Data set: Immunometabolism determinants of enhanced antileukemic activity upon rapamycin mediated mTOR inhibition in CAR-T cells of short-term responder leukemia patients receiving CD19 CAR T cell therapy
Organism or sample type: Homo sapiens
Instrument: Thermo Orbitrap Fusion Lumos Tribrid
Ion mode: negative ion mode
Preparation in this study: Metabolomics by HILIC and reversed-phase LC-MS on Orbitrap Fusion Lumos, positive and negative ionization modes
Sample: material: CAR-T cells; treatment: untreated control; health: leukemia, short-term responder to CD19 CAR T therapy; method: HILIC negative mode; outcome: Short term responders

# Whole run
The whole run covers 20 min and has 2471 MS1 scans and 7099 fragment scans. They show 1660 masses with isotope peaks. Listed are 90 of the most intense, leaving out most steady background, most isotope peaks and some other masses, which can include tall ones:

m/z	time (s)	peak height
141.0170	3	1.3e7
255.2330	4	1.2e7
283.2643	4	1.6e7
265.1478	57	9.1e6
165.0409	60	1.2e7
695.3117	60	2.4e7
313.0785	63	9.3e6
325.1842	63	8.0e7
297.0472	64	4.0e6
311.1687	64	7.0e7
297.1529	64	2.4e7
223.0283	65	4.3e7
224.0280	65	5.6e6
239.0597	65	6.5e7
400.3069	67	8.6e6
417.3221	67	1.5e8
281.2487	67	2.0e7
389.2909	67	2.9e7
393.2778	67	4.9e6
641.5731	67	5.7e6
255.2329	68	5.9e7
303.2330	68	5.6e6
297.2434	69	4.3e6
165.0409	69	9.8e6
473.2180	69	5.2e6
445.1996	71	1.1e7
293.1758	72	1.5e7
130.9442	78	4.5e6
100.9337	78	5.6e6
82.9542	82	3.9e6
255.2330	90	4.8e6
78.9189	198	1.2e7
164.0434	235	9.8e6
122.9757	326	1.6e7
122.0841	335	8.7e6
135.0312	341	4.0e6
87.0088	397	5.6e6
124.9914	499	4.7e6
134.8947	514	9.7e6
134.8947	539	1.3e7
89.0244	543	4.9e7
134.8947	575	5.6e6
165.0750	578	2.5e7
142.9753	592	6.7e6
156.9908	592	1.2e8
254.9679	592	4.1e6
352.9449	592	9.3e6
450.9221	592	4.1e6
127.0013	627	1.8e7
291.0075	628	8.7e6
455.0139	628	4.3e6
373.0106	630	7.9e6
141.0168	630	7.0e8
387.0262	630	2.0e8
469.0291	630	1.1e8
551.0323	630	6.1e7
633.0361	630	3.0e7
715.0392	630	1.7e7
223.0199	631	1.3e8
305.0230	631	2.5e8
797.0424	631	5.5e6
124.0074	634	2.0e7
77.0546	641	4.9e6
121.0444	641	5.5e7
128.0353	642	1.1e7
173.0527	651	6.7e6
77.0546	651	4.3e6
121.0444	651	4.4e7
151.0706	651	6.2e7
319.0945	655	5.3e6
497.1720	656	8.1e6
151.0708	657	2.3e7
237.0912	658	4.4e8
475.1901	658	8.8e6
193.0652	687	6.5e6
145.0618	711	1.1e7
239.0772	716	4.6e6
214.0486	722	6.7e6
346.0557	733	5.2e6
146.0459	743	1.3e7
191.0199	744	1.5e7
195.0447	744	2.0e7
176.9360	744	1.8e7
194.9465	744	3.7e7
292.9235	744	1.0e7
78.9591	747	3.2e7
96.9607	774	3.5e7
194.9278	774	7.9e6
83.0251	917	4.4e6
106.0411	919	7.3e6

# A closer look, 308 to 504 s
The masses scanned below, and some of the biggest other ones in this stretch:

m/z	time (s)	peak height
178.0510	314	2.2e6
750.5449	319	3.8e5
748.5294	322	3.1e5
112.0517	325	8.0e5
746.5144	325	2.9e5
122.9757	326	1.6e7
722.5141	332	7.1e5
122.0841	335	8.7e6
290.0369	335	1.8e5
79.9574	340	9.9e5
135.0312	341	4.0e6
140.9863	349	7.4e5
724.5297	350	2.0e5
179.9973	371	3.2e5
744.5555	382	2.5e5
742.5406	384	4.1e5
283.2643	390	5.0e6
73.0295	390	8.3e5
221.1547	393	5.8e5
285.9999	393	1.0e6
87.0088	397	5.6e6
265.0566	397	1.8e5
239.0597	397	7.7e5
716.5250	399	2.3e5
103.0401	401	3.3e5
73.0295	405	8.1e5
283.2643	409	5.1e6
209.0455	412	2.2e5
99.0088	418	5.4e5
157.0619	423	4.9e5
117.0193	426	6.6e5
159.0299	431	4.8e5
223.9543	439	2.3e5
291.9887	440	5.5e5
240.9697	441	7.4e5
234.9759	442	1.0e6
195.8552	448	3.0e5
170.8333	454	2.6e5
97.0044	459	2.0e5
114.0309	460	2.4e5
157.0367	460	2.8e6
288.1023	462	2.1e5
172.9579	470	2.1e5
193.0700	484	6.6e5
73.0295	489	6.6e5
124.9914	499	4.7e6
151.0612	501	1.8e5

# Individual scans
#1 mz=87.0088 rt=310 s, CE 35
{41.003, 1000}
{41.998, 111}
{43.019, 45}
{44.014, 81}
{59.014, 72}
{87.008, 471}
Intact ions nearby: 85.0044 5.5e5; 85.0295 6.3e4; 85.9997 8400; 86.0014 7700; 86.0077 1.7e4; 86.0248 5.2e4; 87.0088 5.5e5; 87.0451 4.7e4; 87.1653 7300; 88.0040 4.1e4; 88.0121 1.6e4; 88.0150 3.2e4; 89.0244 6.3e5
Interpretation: Composition C3H3O3-; not identified further. (p = 1.00)

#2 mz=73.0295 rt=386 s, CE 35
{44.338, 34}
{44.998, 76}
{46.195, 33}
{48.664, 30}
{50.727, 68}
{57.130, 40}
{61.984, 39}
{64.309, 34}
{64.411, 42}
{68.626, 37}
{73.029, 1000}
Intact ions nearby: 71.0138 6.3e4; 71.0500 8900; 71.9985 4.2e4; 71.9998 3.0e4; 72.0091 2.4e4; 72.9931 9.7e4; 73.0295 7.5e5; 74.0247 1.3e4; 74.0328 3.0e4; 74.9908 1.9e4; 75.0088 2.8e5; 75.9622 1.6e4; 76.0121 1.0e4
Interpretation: Composition C3H5O2-; not identified further. A better scan would help confirm this.

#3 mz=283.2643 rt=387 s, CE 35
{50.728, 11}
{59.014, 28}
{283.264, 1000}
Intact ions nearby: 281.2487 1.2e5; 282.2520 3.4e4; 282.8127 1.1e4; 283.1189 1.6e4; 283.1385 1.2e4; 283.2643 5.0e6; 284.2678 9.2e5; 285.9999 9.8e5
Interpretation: Composition C18H35O2-; not identified further. A better scan would help confirm this. (p = 0.98).
Candidates for C18H36O2 [M-H]-, with the chance of each: Palmityl acetate, CCCCCCCCCCCCCCCCOC(C)=O: 0.18; not listed: 0.82

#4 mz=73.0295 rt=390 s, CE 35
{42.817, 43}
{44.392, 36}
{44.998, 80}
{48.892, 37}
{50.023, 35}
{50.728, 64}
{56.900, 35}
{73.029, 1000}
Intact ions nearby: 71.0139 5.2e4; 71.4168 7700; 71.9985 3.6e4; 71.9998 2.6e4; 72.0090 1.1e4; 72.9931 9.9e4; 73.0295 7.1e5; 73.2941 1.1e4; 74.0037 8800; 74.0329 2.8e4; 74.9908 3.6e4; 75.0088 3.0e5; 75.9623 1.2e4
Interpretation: Composition C3H5O2-; not identified further.

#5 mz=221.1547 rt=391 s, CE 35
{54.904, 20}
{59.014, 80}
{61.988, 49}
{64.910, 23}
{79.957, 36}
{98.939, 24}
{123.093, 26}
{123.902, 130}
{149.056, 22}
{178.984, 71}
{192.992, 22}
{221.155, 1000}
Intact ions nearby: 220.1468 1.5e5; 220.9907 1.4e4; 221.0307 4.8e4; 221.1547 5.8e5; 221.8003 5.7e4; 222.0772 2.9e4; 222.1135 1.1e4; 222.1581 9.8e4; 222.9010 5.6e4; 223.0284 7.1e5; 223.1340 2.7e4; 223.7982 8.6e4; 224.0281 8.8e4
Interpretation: Composition C14H21O2-; not identified further.

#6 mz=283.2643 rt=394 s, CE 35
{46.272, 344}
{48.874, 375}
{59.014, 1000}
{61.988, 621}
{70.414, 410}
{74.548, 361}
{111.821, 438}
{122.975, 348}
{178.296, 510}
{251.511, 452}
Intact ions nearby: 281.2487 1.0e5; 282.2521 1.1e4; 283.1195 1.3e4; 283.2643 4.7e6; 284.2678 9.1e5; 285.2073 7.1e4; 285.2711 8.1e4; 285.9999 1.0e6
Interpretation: Composition C18H35O2-; not identified further. Much of the strong signal is not assigned to this ion.

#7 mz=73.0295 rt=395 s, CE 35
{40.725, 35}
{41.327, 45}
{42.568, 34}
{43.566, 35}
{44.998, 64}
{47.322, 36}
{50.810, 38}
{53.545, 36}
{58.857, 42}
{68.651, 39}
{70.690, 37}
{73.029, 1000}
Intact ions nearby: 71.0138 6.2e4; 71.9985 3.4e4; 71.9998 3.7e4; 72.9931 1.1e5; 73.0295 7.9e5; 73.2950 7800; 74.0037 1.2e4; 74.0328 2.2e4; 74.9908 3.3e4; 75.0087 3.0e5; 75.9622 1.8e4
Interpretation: Composition C3H5O2-; not identified further. A better scan would help confirm this.

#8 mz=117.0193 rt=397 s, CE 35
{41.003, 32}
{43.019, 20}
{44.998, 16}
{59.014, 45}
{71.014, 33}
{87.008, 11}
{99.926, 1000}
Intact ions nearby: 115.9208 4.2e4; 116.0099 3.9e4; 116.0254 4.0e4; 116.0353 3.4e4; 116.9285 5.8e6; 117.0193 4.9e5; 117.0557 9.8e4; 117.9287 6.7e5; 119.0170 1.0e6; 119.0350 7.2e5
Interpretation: Composition C4H5O4-; not identified further. Much of the strong signal is not assigned to this ion. The spectrum may be mixed.

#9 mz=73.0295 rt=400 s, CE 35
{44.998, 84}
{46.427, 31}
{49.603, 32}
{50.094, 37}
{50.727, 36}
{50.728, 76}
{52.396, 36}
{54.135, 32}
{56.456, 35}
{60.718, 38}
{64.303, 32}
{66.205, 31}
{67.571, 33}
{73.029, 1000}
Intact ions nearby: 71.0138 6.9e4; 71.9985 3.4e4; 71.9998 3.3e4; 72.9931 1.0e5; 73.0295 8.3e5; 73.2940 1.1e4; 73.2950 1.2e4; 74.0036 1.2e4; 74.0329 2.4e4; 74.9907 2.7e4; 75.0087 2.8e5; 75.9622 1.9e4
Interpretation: Composition C3H5O2-; not identified further. A better scan would help confirm this.

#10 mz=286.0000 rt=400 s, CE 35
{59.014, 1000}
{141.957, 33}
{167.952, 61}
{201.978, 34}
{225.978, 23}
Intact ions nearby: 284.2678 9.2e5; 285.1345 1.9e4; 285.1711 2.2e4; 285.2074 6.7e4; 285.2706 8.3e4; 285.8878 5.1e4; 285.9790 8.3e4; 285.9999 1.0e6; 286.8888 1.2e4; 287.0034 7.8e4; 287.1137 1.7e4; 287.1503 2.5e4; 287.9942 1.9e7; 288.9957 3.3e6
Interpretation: Ranked ion formulas (unconfirmed): C6H10ClN3O6P- 0.22; C5H10N3O7P2- 0.20. By mass alone: 59.014 C2H3O2-.

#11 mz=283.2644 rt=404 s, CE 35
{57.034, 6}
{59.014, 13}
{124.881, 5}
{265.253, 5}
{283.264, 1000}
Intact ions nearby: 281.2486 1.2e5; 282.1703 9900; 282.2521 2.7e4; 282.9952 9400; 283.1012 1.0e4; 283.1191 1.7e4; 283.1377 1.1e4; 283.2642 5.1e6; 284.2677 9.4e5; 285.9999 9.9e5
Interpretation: Ion C18H35O2-, likely [M-H]- of C18H36O2; structure open. (p = 0.77)

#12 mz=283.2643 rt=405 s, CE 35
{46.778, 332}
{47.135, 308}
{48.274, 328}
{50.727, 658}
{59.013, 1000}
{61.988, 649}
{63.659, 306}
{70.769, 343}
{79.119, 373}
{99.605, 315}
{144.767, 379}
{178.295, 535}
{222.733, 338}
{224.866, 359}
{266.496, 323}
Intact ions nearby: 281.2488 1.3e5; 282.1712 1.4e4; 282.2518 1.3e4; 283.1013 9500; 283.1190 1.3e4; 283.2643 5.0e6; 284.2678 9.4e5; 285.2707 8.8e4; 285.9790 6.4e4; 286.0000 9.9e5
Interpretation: Composition C18H35O2-; not identified further. Much of the strong signal is not assigned to this ion.

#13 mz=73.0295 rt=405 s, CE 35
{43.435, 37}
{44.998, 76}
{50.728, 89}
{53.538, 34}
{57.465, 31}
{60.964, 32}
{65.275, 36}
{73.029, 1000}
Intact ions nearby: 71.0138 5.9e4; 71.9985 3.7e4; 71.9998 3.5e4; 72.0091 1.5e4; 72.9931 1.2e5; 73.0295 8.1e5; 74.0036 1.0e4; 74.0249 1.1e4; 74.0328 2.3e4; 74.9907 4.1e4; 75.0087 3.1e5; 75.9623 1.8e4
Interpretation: Composition C3H5O2-; not identified further. A better scan would help confirm this.

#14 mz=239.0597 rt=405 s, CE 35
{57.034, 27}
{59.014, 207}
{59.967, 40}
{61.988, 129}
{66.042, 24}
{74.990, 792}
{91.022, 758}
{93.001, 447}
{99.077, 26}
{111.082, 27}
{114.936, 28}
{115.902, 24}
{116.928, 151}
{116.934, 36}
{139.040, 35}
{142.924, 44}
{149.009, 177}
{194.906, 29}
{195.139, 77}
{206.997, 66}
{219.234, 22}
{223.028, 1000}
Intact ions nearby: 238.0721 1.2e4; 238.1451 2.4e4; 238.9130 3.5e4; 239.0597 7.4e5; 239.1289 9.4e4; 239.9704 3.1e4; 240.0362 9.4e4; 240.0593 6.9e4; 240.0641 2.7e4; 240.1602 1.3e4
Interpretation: Ranked ion formulas (unconfirmed): C8H15O6S- 0.88. Neutral losses: C6H10O4 to 93.001. By mass alone: 59.014 C2H3O2-.

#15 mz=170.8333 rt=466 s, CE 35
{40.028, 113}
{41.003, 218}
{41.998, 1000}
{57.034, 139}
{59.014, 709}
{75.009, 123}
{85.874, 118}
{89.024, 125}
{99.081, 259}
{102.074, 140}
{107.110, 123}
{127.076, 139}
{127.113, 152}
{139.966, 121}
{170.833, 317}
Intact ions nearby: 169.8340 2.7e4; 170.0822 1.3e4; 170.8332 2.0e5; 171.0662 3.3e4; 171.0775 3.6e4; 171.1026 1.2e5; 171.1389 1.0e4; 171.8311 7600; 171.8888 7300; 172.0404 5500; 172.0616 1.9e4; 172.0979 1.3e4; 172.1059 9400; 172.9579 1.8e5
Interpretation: No annotation. The spectrum may be mixed.

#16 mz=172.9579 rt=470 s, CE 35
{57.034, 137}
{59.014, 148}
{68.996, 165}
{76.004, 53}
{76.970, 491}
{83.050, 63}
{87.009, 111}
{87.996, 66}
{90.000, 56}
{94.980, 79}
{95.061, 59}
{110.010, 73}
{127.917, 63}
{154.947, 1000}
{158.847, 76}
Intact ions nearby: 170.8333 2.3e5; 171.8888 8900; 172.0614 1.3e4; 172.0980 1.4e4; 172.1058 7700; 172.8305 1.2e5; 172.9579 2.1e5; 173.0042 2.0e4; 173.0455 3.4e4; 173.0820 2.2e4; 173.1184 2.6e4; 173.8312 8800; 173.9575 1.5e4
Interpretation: Reads as inorganic or metal-containing ion. (p = 0.80) The spectrum may be mixed.

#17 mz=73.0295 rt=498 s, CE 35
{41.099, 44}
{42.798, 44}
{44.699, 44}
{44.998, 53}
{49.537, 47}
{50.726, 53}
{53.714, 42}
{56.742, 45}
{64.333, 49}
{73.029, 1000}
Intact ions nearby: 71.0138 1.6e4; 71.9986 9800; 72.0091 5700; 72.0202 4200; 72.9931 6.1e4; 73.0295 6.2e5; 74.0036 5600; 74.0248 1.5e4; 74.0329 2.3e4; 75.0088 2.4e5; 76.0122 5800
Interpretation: Composition C3H5O2-; not identified further. A better scan would help confirm this.

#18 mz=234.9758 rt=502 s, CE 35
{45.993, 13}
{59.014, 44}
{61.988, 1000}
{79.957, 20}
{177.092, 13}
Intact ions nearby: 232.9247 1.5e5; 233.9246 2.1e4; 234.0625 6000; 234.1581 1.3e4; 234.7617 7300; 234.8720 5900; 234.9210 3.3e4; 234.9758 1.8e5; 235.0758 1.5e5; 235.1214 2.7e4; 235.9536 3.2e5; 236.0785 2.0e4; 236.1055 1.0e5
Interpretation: Ranked ion formulas (unconfirmed): C6H4ClN2O6- 0.22. The spectrum may be mixed.

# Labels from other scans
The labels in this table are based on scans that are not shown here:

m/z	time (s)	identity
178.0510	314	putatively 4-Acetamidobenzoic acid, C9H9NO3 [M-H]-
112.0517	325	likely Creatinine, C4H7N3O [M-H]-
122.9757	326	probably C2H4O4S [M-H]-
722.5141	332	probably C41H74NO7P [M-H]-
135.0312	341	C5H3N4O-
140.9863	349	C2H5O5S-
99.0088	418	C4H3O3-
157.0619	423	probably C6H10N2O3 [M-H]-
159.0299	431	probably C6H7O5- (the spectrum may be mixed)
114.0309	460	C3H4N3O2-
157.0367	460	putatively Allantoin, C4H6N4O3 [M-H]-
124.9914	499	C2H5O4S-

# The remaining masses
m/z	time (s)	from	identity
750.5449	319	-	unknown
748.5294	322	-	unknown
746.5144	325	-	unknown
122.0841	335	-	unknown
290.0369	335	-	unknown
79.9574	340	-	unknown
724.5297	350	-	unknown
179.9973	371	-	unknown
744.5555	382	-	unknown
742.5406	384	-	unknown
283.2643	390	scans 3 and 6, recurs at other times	probably C18H35O2- (perhaps background, or a peak's tail)
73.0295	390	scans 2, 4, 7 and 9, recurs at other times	probably C3H5O2- (perhaps background, or a peak's tail)
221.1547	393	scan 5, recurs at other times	probably C14H21O2- (perhaps background, or a peak's tail)
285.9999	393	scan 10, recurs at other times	unknown (perhaps background, or a peak's tail)
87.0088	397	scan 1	C3H3O3-
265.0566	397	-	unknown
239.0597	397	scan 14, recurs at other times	unknown (perhaps background, or a peak's tail)
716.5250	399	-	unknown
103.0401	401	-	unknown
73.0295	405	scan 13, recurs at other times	probably C3H5O2- (perhaps background, or a peak's tail)
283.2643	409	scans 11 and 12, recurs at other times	probably C18H36O2 [M-H]- (perhaps background, or a peak's tail)
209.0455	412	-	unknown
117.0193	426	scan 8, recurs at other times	probably C4H5O4- (the spectrum may be mixed) (perhaps background, or a peak's tail)
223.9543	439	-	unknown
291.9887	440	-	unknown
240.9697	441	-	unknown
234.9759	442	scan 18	unknown
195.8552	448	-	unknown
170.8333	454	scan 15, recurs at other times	unknown (perhaps background, or a peak's tail)
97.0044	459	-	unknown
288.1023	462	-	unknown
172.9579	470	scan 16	probably an inorganic or metal-containing ion
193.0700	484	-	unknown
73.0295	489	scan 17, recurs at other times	probably C3H5O2- (perhaps background, or a peak's tail)
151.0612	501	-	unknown